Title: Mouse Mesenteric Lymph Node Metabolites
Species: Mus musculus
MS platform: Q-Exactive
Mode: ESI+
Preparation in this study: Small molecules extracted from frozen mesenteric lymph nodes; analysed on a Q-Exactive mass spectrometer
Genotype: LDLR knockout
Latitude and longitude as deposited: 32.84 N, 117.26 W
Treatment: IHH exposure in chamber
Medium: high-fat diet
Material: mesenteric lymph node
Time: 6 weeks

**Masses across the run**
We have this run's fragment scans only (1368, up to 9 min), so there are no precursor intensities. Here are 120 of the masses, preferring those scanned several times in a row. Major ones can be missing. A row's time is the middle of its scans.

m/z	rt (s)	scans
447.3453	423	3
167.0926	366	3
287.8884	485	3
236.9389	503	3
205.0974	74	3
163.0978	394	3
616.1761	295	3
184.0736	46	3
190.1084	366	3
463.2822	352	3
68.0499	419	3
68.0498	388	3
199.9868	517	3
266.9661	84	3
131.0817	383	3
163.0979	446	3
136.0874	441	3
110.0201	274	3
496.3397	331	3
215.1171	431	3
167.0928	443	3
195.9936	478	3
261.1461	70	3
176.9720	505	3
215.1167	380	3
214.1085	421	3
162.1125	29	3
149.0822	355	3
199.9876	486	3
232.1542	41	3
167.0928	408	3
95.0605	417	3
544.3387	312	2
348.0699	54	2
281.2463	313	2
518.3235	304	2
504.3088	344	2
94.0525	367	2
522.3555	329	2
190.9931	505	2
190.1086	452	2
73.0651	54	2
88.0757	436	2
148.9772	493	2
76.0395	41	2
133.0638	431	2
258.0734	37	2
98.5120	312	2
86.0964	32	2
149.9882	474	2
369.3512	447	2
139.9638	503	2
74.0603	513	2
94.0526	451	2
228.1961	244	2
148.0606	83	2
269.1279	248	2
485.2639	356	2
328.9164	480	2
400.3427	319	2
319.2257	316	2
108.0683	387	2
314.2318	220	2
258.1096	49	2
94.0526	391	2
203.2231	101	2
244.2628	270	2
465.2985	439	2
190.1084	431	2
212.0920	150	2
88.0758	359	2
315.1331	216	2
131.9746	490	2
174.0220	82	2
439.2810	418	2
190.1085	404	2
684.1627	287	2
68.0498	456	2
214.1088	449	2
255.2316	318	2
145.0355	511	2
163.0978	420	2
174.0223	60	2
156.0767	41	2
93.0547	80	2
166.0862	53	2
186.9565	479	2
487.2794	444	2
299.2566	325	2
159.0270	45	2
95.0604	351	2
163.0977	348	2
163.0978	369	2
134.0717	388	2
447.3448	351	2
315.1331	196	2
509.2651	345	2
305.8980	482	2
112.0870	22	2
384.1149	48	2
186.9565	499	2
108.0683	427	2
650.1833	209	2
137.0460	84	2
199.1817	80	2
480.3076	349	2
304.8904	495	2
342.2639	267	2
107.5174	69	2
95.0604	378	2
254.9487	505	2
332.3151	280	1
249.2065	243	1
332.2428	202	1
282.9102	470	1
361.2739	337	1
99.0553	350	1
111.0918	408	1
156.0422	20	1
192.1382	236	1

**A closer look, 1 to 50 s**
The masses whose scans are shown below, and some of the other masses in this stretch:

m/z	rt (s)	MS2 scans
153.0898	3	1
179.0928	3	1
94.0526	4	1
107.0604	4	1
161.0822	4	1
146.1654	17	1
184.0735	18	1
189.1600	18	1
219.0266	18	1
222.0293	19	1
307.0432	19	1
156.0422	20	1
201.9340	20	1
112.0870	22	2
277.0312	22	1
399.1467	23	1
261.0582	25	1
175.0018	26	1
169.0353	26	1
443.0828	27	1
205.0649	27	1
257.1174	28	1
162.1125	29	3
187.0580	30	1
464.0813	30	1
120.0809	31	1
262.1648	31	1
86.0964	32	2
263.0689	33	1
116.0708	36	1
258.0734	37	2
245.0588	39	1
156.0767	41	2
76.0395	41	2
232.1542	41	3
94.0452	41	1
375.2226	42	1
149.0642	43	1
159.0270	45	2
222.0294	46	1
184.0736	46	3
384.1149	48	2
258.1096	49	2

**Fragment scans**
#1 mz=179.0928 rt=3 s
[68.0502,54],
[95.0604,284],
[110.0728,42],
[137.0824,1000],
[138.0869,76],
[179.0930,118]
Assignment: Ion C8H11N4O+, likely [M+H]+ of C8H10N4O; structure open.

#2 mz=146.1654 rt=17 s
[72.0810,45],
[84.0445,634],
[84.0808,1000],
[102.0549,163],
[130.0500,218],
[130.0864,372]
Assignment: Composition C7H20N3+; not identified further. Some main peaks are unassigned, so the spectrum may be mixed.

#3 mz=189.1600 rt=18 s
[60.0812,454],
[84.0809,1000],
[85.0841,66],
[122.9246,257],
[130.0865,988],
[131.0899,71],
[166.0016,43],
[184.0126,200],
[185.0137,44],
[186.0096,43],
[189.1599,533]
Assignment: [M+H]+ of Nepsilon,nepsilon,nepsilon-trimethyllysine (C9H20N2O2); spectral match. C[N+](C)(C)CCCCC(N)C(=O)[O-] Isomers are not excluded.

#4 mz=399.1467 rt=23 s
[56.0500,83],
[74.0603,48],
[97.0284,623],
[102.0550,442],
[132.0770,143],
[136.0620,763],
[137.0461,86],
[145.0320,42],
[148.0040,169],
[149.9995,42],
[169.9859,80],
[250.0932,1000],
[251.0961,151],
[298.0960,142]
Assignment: Neutral formula C15H22N6O5S ([M+H]+); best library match S-adenosyl-L-methionine, SMILES c1nc(N)c2ncn(C3OC(C[S+](C)CCC(N)C(=O)[O-])C(O)C3O)c2n1. No standard was run, so an isomer is possible. Belongs to Nucleosides, nucleotides, and analogues > 5-deoxyribonucleosides.

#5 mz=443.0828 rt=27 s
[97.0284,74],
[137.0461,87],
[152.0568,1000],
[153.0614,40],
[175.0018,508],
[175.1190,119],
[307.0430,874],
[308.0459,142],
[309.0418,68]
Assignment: Unknown.

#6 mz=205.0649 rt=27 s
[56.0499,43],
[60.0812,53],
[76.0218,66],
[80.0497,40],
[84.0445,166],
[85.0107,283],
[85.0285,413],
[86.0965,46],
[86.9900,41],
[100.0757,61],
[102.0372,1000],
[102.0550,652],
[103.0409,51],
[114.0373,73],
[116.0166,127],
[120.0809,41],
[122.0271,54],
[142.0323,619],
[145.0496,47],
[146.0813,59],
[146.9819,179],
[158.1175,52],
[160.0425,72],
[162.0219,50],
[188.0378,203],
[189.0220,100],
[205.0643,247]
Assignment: Composition C7H13N2O3S+; not identified further.
Chance of each structure for C7H12N2O3S [M+H]+:
- 2-[(2-methyl-1,3-thiazolidine-4-carbonyl)amino]acetic acid, CC1NC(C(=O)NCC(=O)O)CS1 8%
- C=CSCC(N)C(=O)NCC(=O)O (in silico) 4%
- not listed 88%

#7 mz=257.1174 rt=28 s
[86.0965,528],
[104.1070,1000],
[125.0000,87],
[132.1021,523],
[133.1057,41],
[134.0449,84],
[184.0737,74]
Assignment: By mass alone: 104.1070 C5H14NO+, 86.0965 C5H12N+. Candidate ion formulas, none certain: C8H21N2O5S+ 0.29.

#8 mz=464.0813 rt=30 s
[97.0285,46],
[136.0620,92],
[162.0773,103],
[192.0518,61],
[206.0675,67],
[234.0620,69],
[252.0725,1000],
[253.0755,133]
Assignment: 2-[[9-[(2S,3S,4R,5R)-3,4-dihydroxy-5-(phosphonooxymethyl)oxolan-2-yl]purin-6-yl]amino]butanedioic acid, C14H18N5O11P, [M+H]+, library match (level 2). SMILES O=C(O)CC(Nc1ncnc2c1ncn2C1OC(COP(=O)(O)O)C(O)C1O)C(=O)O

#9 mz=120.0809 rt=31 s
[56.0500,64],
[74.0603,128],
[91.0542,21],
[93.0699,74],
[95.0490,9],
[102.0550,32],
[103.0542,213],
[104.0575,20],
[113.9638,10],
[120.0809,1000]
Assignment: Composition C8H10N+; not identified further.

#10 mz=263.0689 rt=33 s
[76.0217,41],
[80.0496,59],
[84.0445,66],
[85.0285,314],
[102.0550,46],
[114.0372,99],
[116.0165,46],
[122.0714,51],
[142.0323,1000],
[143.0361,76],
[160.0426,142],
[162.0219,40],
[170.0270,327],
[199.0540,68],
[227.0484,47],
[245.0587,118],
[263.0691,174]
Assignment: Composition C9H15N2O5S+; not identified further. Likely class: Carboxylic acids and derivatives.
Chance of each structure for C9H16N2O6S [M+H-H2O]+:
- O=C(O)CCC(O)NC(CS)C(=O)NCC(=O)O (in silico) 16%
- not listed 84%

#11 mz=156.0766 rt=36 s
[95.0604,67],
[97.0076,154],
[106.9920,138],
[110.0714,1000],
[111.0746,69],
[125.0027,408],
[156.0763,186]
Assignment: [M+H]+ of C6H9N3O2: histidine, NC(Cc1c[nH]cn1)C(=O)O. Likely class: Carboxylic acids and derivatives.
Chance of each structure for C6H9N3O2 [M+H]+:
- histidine, NC(Cc1c[nH]cn1)C(=O)O 94%
- not listed 6%

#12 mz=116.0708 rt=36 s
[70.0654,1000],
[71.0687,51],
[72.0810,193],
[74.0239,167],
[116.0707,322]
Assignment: Composition C5H10NO2+; not identified further. Likely class: Carboxylic acids and derivatives. May be an in-source fragment.

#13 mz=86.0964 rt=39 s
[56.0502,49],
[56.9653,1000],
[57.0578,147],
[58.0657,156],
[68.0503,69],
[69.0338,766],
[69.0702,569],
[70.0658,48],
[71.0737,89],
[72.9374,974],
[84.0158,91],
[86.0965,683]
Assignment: Mass differences fit NH3 to 69.0702, C2H4 to 58.0657. Composition C5H12N+; not identified further. May be an in-source fragment.

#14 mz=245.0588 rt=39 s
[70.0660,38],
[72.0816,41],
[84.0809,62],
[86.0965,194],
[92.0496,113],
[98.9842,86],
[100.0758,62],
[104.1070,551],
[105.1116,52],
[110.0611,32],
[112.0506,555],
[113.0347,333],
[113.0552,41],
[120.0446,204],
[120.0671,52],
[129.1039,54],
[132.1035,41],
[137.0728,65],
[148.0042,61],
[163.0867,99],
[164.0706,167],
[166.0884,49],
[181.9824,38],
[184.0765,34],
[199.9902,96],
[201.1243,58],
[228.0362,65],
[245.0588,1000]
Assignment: By mass alone: 92.0496 C6H6N+, 86.0965 C5H12N+, 84.0809 C5H10N+, 72.0816 C4H10N+, 70.0660 C4H8N+.

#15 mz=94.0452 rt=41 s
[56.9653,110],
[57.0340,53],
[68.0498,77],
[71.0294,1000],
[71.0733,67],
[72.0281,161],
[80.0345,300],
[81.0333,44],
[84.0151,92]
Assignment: Unassigned.

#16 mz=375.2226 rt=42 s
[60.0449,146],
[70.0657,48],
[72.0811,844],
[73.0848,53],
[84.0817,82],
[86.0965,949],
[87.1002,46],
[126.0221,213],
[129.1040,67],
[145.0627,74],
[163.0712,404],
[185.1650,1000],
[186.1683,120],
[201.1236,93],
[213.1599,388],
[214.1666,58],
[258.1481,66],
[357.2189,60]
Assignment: Ion C16H31N4O6+, likely [M+H]+ of C16H30N4O6; structure open. Likely class: Polypeptides.

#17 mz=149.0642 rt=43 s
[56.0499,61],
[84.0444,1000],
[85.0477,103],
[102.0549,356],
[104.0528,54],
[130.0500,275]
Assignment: Likely glutamic acid, NC(CCC(=O)O)C(=O)O (C5H9NO4, [M+H]+). Likely class: Carboxylic acids and derivatives. The selected precursor is its M+1 isotope peak.

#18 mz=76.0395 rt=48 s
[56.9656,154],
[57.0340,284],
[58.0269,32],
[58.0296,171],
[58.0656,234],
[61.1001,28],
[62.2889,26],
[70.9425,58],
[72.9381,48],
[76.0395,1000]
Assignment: Mass differences fit H2O to 58.0296. Ion C2H6NO2+, likely [M+H]+ of C2H5NO2; structure open.

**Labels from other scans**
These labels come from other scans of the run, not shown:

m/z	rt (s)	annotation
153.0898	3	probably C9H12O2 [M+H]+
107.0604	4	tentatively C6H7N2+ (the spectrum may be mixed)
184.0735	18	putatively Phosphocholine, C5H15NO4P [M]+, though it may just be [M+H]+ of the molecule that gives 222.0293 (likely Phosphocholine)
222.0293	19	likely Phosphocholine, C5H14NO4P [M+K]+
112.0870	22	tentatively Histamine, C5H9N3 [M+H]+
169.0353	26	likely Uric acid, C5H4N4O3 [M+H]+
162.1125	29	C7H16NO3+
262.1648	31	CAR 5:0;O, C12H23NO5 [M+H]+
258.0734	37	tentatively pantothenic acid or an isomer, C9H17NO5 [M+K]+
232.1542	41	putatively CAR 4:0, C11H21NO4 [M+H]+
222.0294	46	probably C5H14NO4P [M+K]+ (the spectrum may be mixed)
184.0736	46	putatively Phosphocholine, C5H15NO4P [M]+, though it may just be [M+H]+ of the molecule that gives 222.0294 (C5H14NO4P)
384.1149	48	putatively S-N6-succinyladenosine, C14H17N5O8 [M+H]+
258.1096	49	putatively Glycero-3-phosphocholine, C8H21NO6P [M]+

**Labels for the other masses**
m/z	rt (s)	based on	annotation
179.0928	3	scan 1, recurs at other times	probably C8H10N4O [M+H]+ (perhaps background, or a peak's tail)
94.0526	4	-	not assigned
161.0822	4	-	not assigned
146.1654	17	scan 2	probably C7H20N3+ (the spectrum may be mixed)
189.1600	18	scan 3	putatively Nepsilon,nepsilon,nepsilon-trimethyllysine, C9H20N2O2 [M+H]+
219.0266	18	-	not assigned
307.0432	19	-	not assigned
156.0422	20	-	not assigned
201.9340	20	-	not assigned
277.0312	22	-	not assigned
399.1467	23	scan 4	putatively S-adenosyl-L-methionine, C15H22N6O5S [M+H]+
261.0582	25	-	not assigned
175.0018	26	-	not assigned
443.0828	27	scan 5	not assigned
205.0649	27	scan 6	C7H13N2O3S+
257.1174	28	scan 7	not assigned
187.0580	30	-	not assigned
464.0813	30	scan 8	putatively 2-[[9-[(2S,3S,4R,5R)-3,4-dihydroxy-5-(phosphonooxymethyl)oxolan-2-yl]purin-6-yl]amino]butanedioic acid, C14H18N5O11P [M+H]+
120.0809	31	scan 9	C8H10N+
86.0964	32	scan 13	probably C5H12N+
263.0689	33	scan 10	C9H15N2O5S+
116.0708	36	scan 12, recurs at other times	C5H10NO2+ (perhaps background, or a peak's tail)
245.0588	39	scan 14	not assigned
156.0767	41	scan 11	histidine, C6H9N3O2 [M+H]+
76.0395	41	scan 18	probably C2H5NO2 [M+H]+
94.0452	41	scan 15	not assigned
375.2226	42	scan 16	probably C16H30N4O6 [M+H]+
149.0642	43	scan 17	perhaps an isotope peak of C5H10NO4+
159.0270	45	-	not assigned